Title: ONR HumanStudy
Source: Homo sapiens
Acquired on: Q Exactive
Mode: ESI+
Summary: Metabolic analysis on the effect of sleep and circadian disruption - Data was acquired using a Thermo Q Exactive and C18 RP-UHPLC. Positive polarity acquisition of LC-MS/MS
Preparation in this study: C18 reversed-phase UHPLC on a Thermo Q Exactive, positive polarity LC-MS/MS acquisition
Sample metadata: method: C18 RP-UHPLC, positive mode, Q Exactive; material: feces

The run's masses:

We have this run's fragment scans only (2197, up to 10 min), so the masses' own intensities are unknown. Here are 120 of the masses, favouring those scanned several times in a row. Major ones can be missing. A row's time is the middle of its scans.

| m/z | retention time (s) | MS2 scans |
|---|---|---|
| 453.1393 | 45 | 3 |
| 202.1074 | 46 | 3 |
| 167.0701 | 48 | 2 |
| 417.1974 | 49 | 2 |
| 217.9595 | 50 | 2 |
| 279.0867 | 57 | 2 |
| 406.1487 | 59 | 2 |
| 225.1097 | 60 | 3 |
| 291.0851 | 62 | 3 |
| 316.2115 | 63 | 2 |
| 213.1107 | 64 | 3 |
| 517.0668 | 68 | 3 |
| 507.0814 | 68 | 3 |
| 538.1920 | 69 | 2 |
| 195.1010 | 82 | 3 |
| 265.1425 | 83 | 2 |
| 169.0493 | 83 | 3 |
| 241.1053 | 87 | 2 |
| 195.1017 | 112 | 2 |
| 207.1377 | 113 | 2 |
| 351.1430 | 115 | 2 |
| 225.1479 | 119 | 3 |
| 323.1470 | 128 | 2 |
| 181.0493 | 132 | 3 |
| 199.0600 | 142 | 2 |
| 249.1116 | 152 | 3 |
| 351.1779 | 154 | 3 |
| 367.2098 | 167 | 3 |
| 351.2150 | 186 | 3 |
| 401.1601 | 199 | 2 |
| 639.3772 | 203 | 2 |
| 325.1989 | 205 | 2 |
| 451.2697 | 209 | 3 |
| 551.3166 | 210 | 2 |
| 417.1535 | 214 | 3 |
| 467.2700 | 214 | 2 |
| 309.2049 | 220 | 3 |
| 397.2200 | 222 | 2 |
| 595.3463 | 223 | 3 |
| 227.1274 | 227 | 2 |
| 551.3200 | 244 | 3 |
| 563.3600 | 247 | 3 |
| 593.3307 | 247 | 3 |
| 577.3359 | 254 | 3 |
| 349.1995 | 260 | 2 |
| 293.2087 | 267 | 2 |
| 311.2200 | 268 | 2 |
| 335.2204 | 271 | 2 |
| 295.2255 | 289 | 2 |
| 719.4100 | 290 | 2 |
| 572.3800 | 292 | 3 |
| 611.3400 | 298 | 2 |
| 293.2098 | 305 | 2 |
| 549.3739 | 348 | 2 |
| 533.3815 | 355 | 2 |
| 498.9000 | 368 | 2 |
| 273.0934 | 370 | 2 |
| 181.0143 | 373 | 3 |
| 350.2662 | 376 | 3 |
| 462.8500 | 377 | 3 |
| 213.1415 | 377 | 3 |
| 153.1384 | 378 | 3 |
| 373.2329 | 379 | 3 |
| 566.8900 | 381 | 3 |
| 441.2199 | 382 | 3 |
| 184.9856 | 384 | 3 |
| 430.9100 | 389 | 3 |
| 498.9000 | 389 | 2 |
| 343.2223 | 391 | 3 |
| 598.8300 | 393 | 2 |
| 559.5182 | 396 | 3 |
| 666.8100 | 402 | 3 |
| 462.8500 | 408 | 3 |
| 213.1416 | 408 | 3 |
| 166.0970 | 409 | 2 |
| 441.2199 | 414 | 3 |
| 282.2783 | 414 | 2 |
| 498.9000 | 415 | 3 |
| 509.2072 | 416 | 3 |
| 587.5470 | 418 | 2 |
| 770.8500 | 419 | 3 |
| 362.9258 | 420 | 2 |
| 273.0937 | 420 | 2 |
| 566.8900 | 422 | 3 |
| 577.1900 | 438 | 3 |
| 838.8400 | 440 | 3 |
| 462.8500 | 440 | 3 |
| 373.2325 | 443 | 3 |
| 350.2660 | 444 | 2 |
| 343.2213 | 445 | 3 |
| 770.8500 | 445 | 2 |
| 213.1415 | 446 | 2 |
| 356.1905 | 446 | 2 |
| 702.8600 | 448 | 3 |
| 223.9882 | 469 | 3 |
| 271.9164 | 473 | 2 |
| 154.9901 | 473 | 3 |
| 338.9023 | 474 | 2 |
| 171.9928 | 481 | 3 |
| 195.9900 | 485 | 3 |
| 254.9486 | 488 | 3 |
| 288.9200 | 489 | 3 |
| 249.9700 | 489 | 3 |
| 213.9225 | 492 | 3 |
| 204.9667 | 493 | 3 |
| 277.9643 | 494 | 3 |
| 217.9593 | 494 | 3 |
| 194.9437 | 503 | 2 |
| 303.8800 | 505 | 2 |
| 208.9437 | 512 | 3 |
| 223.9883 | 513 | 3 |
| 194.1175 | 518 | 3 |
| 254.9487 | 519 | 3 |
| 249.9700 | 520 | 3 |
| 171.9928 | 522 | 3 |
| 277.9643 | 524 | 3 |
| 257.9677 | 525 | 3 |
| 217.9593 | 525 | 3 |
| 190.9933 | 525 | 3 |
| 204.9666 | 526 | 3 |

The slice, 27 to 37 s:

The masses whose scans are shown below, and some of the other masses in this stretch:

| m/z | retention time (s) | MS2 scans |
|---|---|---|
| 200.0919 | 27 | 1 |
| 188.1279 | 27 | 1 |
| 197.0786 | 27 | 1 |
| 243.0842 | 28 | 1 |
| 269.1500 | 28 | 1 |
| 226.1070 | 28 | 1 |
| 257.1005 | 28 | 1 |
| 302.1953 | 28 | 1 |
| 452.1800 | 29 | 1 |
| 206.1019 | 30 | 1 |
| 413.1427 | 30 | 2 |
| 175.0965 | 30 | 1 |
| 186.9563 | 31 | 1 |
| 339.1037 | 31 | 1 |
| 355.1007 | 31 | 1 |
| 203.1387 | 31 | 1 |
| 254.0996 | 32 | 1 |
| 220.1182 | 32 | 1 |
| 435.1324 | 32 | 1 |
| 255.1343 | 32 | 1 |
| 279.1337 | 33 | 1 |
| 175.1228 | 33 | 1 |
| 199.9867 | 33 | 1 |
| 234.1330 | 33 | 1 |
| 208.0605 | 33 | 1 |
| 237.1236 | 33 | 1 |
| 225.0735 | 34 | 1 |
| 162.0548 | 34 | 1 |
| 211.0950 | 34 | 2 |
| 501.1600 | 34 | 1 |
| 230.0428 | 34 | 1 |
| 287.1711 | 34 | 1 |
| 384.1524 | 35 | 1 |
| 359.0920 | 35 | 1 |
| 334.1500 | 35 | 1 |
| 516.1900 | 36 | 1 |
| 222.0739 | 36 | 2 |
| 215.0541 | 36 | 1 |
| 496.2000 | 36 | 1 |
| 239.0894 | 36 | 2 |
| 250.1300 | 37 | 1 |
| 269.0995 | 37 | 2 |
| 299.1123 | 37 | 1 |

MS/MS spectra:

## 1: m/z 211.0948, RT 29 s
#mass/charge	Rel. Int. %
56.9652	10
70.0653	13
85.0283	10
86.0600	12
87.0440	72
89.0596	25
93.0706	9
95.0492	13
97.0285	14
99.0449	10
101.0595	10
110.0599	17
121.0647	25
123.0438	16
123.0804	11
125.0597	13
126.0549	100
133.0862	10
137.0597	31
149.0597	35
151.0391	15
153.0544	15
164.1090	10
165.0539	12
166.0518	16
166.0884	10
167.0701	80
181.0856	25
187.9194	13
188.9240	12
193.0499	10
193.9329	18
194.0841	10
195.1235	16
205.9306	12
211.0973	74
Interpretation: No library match. Formula: undetermined. Precursor loses C2H6O to 165.0539. Low-mass fragments fit 99.0449 C5H7O2+, 89.0596 C4H9O2+, 87.0440 C4H7O2+, 86.0600 C4H8NO+, 85.0283 C4H5O2+, 70.0653 C4H8N+. Commonly read as 89.0596 (polyethylene glycol unit), though other structures fit.

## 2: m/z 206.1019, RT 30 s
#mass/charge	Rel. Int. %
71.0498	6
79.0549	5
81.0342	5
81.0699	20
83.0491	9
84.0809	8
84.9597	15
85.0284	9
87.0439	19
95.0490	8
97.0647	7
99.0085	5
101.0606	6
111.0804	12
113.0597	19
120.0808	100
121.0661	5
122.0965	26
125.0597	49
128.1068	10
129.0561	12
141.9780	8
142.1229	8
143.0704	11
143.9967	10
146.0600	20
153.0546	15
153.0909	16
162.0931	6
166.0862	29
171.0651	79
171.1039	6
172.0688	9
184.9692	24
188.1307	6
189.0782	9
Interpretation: Likely formula C8H12O5 ([M+NH4]+, ion C8H16NO5+).

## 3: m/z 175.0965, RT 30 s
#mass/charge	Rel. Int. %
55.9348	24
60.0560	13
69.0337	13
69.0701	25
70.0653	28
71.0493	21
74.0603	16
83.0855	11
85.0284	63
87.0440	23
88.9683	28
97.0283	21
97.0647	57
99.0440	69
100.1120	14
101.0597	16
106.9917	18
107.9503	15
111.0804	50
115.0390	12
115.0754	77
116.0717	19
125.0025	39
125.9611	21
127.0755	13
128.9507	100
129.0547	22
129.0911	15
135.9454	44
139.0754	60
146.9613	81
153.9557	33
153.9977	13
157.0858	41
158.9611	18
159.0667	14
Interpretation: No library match. Formula: undetermined. Precursor loses H2O to 157.0858, 2 H2O to 139.0754, C2H4O2 to 115.0754, CH2O2 + H2O to 111.0804. Low-mass fragments fit 116.0717 C5H10NO2+, 115.0390 C5H7O3+, 87.0440 C4H7O2+, 85.0284 C4H5O2+, 83.0855 C6H11+, 70.0653 C4H8N+, 69.0701 C5H9+. Commonly read as 70.0653 (proline immonium), though other structures fit.

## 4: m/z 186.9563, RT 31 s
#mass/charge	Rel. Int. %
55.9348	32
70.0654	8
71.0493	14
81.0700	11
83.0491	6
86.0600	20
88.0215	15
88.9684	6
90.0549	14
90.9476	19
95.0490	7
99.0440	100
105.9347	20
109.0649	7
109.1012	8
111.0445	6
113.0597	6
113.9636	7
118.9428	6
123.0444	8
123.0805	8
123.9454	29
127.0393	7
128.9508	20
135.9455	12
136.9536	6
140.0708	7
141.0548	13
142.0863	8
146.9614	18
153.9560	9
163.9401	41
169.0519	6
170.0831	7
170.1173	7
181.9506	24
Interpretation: Probably not a sample metabolite as such: iron adduct ion, FeC4H5NO4+.

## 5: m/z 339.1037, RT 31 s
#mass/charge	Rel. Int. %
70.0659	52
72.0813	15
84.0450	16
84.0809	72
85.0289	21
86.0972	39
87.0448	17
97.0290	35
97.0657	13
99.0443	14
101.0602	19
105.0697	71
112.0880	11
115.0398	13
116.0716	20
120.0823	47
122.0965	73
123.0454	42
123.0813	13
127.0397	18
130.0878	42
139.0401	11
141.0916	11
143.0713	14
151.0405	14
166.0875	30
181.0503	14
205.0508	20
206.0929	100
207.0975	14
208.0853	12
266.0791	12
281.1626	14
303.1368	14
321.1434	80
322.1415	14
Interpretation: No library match. Formula: undetermined. Low-mass fragments fit 166.0875 C9H12NO2+, 141.0916 C8H13O2+, 122.0965 C8H12N+, 116.0716 C5H10NO2+, 105.0697 C8H9+, 97.0657 C6H9O+, 97.0290 C5H5O2+, 87.0448 C4H7O2+, 86.0972 C5H12N+, 85.0289 C4H5O2+, 84.0809 C5H10N+, 84.0450 C4H6NO+, 72.0813 C4H10N+, 70.0659 C4H8N+. Commonly read as 86.0972 (leucine or isoleucine immonium), 84.0809 (lysine or pipecolate immonium), 84.0450 (glutamate or glutamine fragment), though other structures fit.

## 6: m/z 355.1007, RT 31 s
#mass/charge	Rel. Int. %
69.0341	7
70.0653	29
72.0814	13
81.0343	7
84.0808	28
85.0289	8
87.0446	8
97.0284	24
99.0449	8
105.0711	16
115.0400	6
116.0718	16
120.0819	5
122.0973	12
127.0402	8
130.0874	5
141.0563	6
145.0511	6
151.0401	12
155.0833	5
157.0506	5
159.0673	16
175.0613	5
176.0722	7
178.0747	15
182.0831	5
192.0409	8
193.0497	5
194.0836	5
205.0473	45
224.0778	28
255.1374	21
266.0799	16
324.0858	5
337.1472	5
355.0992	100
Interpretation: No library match. Tentative formulas, best first: C10H20N4O8P+ 0.13. Precursor loses C6H10O5 to 193.0497. Low-mass fragments fit 130.0874 C6H12NO2+, 122.0973 C8H12N+, 120.0819 C8H10N+, 116.0718 C5H10NO2+, 105.0711 C8H9+, 99.0449 C5H7O2+, 87.0446 C4H7O2+, 85.0289 C4H5O2+, 84.0808 C5H10N+, 81.0343 C5H5O+, 72.0814 C4H10N+, 70.0653 C4H8N+. Commonly read as 84.0808 (lysine or pipecolate immonium), 70.0653 (proline immonium), though other structures fit.

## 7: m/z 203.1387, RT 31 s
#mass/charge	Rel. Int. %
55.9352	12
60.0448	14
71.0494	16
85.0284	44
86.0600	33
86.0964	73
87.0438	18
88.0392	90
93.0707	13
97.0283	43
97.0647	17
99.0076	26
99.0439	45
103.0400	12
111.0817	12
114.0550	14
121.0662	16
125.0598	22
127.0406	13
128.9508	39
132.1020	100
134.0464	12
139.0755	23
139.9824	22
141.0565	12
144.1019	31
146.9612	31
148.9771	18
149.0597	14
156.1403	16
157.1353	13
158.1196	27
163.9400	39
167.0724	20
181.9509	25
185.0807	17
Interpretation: Likely formula C9H18N2O3 ([M+H]+, ion C9H19N2O3+).
Structure candidates for C9H18N2O3 [M+H]+, most likely first:
  Ala-Leu, CC(C)CC(NC(=O)C(C)N)C(=O)O (0.22)
  Ala-Ile, CCC(C)C(NC(=O)C(C)N)C(=O)O (0.09)
  H-Beta-Ala-Leu-OH, CC(C)CC(NC(=O)CCN)C(=O)O (0.07)
  other (0.62)
Fragment ions:
  60.0448: C2H6NO+
  71.0494: C4H7O+
  85.0284: C4H5O2+
  86.0600: C4H8NO+
  86.0964: C5H12N+
  87.0438: C4H7O2+
  88.0392: C3H6NO2+
  93.0707: C7H9+
  97.0283: C5H5O2+
  97.0647: C6H9O+
  99.0076: C4H3O3+
  99.0439: C5H7O2+
  103.0400: C4H7O3+
  114.0550: C5H8NO2+ (loss of C4H11NO)
  125.0598: C7H9O2+
  132.1020: C6H14NO2+ (loss of C3H5NO)
  139.0755: C8H11O2+
  144.1019: C7H14NO2+ (loss of C2H5NO)

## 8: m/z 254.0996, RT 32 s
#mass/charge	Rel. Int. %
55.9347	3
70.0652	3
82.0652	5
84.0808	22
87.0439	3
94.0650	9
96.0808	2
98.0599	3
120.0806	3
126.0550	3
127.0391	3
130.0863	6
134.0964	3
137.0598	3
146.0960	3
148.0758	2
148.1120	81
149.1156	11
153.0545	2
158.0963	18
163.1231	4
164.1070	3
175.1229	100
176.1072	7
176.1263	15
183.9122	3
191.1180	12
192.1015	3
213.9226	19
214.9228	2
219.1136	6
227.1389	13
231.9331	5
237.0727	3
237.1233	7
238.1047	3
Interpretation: Ion formula probably C10H17NNaO5+. This scan alone may not settle the call. Some main peaks are unassigned, so the spectrum may be mixed.

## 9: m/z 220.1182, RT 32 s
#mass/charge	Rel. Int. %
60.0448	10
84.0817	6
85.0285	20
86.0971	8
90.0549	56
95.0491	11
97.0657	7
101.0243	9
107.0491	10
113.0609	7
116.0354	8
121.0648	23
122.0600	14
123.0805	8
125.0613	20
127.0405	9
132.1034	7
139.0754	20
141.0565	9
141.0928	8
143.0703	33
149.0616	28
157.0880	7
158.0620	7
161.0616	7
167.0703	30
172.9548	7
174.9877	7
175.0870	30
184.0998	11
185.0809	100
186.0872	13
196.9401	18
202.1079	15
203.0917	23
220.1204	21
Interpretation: Likely formula C9H17NO5 ([M+H]+, ion C9H18NO5+).
Structure candidates for C9H17NO5 [M+H]+, most likely first:
  pantothenic acid, CC(C)(CO)C(O)C(=O)NCCC(=O)O (0.27)
  other (0.73)
Fragment ions:
  60.0448: C2H6NO+
  84.0817: C5H10N+
  85.0285: C4H5O2+
  86.0971: C5H12N+
  90.0549: C3H8NO2+
  95.0491: C6H7O+
  97.0657: C6H9O+
  101.0243: C4H5O3+
  107.0491: C7H7O+
  113.0609: C6H9O2+
  116.0354: C4H6NO3+
  121.0648: C8H9O+
  122.0600: C7H8NO+
  139.0754: C8H11O2+
  143.0703: C7H11O3+ (loss of C2H7NO2)
  167.0703: C9H11O3+ (loss of 2 H2O + NH3)
  185.0809: C9H13O4+ (loss of H2O + NH3)
  202.1079: C9H16NO4+ (loss of H2O)
  203.0917: C9H15O5+ (loss of NH3)
  220.1204: C9H18NO5+ precursor

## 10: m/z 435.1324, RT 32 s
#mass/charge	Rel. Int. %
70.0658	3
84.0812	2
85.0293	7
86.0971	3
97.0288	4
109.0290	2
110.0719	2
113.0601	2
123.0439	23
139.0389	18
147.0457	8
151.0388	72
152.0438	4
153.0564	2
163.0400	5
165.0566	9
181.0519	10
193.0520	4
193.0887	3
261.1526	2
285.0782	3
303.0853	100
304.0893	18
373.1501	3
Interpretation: Likely formula C21H22O10 ([M+H]+, ion C21H23O10+).
Structure candidates for C21H22O10 [M+H]+, most likely first:
  OCC1OC2(Cc3c(cc(O)c4c3OC(c3ccc(O)c(O)c3)C(O)C4)O2)C(O)C1O (0.10)
  Oc1ccc(C2Oc3c(c(O)cc4c3CC3(OCC(O)C(O)C3O)O4)CC2O)cc1O (0.08)
  other (0.82)
Fragment ions:
  85.0293: C4H5O2+
  97.0288: C5H5O2+
  123.0439: C7H7O2+
  139.0389: C7H7O3+
  151.0388: C8H7O3+
  163.0400: C9H7O3+
  303.0853: C16H15O6+

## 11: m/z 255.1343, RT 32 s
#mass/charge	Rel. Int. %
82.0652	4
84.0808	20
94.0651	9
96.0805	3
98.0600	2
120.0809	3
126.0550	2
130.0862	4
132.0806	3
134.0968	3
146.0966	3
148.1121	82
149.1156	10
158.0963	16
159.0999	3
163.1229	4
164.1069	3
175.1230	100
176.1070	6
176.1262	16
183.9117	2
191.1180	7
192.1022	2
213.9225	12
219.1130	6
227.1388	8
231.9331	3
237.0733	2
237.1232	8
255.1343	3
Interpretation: [M+H]+ of C12H18N2O4; best candidate, uncertain: pyrraline, NC(CCCCn1c(C=O)ccc1CO)C(=O)O.
Structure candidates for C12H18N2O4 [M+H]+, most likely first:
  pyrraline, NC(CCCCn1c(C=O)ccc1CO)C(=O)O (0.68)
  NC(CCCCc1cc(CO)[nH]c1C=O)C(=O)O (0.04)
  other (0.28)
Fragment ions:
  82.0652: C5H8N+
  84.0808: C5H10N+
  94.0651: C6H8N+
  148.1121: C10H14N+
  158.0963: C11H12N+
  163.1229: C10H15N2+ (loss of C2H4O4)
  175.1230: C11H15N2+ (loss of CH4O4)
  176.1070: C11H14NO+ (loss of CH5NO3)
  191.1180: C11H15N2O+ (loss of CH2O2 + H2O)
  219.1130: C12H15N2O2+ (loss of 2 H2O)
  227.1388: C11H19N2O3+ (loss of CO)
  237.1232: C12H17N2O3+ (loss of H2O)
  255.1343: C12H19N2O4+ precursor

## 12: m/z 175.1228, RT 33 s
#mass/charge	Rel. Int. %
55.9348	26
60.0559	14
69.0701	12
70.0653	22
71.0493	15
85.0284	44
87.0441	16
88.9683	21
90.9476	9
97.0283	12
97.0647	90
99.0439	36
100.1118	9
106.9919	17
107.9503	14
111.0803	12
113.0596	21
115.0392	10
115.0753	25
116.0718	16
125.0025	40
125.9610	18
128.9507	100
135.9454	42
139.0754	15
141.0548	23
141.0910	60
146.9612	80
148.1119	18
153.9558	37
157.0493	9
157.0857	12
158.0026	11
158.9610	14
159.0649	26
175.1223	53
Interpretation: Composition C11H15N2+; not identified further. May be an in-source fragment. Some main peaks are unassigned, so the spectrum may be mixed.

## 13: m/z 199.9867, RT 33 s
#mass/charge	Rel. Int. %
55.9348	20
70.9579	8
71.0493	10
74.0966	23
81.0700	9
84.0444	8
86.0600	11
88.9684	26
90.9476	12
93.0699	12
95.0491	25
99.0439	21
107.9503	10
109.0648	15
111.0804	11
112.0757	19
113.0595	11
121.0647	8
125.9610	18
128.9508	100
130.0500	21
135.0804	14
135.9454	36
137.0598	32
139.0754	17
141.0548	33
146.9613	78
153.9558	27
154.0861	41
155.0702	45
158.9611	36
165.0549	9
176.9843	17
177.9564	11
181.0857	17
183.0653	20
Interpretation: Reads as inorganic or metal-containing ion. This scan alone may not settle the call.

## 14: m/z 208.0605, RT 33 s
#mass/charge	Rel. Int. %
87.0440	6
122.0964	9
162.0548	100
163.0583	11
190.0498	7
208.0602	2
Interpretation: Likely formula C10H9NO4 ([M+H]+, ion C10H10NO4+).
Fragment ions:
  87.0440: C4H7O2+
  162.0548: C9H8NO2+ (loss of CH2O2)
  190.0498: C10H8NO3+ (loss of H2O)
  208.0602: C10H10NO4+ precursor

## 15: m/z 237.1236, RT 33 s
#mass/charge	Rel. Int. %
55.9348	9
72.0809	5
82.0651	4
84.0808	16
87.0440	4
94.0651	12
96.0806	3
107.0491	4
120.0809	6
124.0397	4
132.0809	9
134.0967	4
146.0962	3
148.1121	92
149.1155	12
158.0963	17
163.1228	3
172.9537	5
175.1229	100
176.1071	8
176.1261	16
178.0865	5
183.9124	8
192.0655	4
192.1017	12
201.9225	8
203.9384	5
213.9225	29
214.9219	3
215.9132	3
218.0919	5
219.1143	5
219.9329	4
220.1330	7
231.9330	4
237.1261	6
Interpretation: Elutes with scan 11, and together they fit one molecule, C12H18N2O4, as [M+H]+ there and [M+H-H2O]+ here. The ion is then C12H17N2O3+.
Structure candidates for C12H18N2O4 [M+H-H2O]+, most likely first:
  pyrraline, NC(CCCCn1c(C=O)ccc1CO)C(=O)O (0.25)
  other (0.75)
Fragment ions:
  72.0809: C4H10N+
  84.0808: C5H10N+
  87.0440: C4H7O2+
  94.0651: C6H8N+
  120.0809: C8H10N+
  124.0397: C6H6NO2+
  132.0809: C9H10N+
  148.1121: C10H14N+ (loss of C2H3NO3)
  158.0963: C11H12N+ (loss of CH5NO3)
  175.1229: C11H15N2+ (loss of CH2O3)
  176.1071: C11H14NO+ (loss of CH3NO2)
  178.0865: C10H12NO2+ (loss of C2H5NO)
  192.0655: C10H10NO3+ (loss of C2H7N)
  192.1017: C11H14NO2+ (loss of CH3NO)
  219.1143: C12H15N2O2+ (loss of H2O)
  237.1261: C12H17N2O3+ precursor

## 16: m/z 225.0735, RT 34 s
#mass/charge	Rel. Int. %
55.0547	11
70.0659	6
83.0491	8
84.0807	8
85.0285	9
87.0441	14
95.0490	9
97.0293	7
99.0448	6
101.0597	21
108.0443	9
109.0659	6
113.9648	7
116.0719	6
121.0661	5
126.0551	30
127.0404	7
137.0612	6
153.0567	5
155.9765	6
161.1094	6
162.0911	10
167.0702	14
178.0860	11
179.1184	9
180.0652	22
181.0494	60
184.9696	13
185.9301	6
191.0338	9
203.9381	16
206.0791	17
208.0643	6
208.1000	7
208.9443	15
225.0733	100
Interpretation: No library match. Formula: undetermined. Low-mass fragments fit 109.0659 C7H9O+, 99.0448 C5H7O2+, 97.0293 C5H5O2+, 87.0441 C4H7O2+, 85.0285 C4H5O2+, 70.0659 C4H8N+, 55.0547 C4H7+.

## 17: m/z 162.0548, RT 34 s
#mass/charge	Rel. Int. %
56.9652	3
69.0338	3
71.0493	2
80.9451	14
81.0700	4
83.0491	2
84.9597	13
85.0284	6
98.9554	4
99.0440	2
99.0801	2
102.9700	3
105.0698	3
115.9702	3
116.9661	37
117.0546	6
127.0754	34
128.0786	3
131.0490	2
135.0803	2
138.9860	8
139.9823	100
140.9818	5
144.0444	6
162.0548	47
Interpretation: Ion formula probably C9H8NO2+. Some main peaks are unassigned, so the spectrum may be mixed.

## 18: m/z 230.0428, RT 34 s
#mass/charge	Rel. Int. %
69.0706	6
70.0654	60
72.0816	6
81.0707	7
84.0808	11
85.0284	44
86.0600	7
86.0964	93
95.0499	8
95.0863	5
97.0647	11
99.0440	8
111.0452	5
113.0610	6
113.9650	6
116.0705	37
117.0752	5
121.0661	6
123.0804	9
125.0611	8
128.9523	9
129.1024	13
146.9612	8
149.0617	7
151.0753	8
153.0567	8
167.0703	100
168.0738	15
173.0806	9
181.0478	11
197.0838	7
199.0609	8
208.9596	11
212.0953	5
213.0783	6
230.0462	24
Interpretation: Elutes with scan 14, and the two masses fit one molecule, C10H9NO4, as [M+H]+ there and [M+Na]+ here. The ion is then C10H9NNaO4+.

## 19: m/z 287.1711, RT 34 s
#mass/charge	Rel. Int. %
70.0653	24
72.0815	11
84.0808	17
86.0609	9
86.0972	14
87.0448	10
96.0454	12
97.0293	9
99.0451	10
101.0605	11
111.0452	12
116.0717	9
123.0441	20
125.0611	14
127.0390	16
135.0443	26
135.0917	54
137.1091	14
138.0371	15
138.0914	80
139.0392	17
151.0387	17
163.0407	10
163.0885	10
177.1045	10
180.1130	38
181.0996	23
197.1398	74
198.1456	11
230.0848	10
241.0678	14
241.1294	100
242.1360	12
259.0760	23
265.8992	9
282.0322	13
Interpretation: Likely formula C12H22N4O4 ([M+H]+, ion C12H23N4O4+). Class: Carboxylic acids and derivatives. This scan alone may not settle the call.
Structure candidates for C12H22N4O4 [M+H]+, most likely first:
  CC(=O)CCCC(=O)NC(CCCNC(=N)N)C(=O)O (in silico) (0.10)
  other (0.90)
Fragment ions:
  70.0653: C4H8N+
  72.0815: C4H10N+
  84.0808: C5H10N+
  86.0609: C4H8NO+
  86.0972: C5H12N+
  87.0448: C4H7O2+
  96.0454: C5H6NO+
  97.0293: C5H5O2+
  99.0451: C5H7O2+
  101.0605: C5H9O2+
  111.0452: C6H7O2+
  116.0717: C5H10NO2+
  123.0441: C7H7O2+
  127.0390: C6H7O3+
  135.0443: C8H7O2+
  135.0917: C8H11N2+
  138.0914: C8H12NO+
  139.0392: C7H7O3+
  151.0387: C8H7O3+
  180.1130: C9H14N3O+
  197.1398: C9H17N4O+ (loss of C3H6O3)
  241.1294: C10H17N4O3+ (loss of C2H6O)

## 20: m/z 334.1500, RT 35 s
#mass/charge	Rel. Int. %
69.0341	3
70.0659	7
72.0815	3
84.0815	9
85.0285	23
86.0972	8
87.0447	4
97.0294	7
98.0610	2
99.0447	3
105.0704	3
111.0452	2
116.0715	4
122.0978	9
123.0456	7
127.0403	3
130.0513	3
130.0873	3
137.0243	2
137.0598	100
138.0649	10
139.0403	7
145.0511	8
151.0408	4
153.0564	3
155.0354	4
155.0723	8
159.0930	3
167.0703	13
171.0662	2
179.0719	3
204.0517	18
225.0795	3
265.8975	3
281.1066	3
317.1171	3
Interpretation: [M+NH4]+ of C14H20O8; a weak lead is 2-Hydroxy-4-(2-hydroxyethyl)phenyl-beta-D-glucopyranoside, OCCc1ccc(OC2OC(CO)C(O)C(O)C2O)c(O)c1 or something close to it.
Structure candidates for C14H20O8 [M+NH4]+, most likely first:
  2-Hydroxy-4-(2-hydroxyethyl)phenyl-beta-D-glucopyranoside, OCCc1ccc(OC2OC(CO)C(O)C(O)C2O)c(O)c1 (0.10)
  Hydroxytyrosol 1-O-glucoside, OCC1OC(OCCc2ccc(O)c(O)c2)C(O)C(O)C1O (0.08)
  Cimidahurinine, OCCc1ccc(O)c(OC2OC(CO)C(O)C(O)C2O)c1 (0.05)
  other (0.77)
Fragment ions:
  85.0285: C4H5O2+
  97.0294: C5H5O2+
  137.0598: C8H9O2+
  167.0703: C9H11O3+
  204.0517: C7H10NO6+

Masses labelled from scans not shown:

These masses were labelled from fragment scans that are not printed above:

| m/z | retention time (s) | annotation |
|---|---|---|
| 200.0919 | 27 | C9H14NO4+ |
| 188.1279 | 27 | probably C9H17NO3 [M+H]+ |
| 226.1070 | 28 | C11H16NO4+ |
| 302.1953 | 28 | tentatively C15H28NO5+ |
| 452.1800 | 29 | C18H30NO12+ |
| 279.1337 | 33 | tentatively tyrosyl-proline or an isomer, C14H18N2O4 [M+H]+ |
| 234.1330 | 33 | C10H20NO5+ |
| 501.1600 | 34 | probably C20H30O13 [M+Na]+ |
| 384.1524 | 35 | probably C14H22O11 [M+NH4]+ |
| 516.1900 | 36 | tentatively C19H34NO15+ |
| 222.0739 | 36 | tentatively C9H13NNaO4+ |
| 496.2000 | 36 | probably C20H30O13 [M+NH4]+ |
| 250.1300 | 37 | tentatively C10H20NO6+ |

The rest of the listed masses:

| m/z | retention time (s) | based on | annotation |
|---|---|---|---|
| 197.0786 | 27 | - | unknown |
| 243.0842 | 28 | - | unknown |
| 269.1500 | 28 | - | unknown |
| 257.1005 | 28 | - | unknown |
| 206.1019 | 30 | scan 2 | probably C8H12O5 [M+NH4]+ |
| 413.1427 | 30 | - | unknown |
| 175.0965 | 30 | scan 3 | unknown |
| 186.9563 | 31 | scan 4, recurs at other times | probably an iron adduct ion (perhaps background, or a peak's tail) |
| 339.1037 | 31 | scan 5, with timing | probably [M+Na]+ of the molecule that gives 334.1500 (C14H20O8) |
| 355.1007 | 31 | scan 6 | unknown |
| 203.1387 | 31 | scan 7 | probably C9H18N2O3 [M+H]+ |
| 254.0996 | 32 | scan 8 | tentatively C10H17NNaO5+ (the spectrum may be mixed) |
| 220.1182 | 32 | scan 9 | probably C9H17NO5 [M+H]+ |
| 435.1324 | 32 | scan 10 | probably C21H22O10 [M+H]+ |
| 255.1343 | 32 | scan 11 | tentatively pyrraline, C12H18N2O4 [M+H]+ |
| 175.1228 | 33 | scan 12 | probably C11H15N2+ (the spectrum may be mixed) |
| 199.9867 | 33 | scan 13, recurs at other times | probably an inorganic or metal-containing ion (perhaps background, or a peak's tail) |
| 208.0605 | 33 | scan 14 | probably C10H9NO4 [M+H]+ |
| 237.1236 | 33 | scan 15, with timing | probably [M+H-H2O]+ of the molecule that gives 255.1343 (tentatively pyrraline) |
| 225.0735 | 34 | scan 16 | unknown |
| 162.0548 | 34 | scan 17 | tentatively C9H8NO2+ (the spectrum may be mixed) |
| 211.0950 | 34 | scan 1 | unknown |
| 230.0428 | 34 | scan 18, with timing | probably [M+Na]+ of the molecule that gives 208.0605 (C10H9NO4) |
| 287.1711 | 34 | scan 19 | probably C12H22N4O4 [M+H]+ |
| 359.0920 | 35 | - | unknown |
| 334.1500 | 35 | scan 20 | tentatively 2-Hydroxy-4-(2-hydroxyethyl)phenyl-beta-D-glucopyranoside or an isomer, C14H20O8 [M+NH4]+ |
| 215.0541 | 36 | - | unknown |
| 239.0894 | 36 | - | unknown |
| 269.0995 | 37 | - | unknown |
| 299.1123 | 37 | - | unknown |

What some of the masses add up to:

- At 32 s, 2 masses probably come from one molecule, tentatively pyrraline (C12H18N2O4): 255.1343 [M+H]+ and 237.1236 [M+H-H2O]+.
- At 33 s, 2 masses probably come from one molecule, C10H9NO4: 208.0605 [M+H]+ and 230.0428 [M+Na]+.
- At 35 s, 2 masses probably come from one molecule, tentatively 2-Hydroxy-4-(2-hydroxyethyl)phenyl-beta-D-glucopyranoside or an isomer (C14H20O8): 334.1500 [M+NH4]+ and 339.1037 [M+Na]+.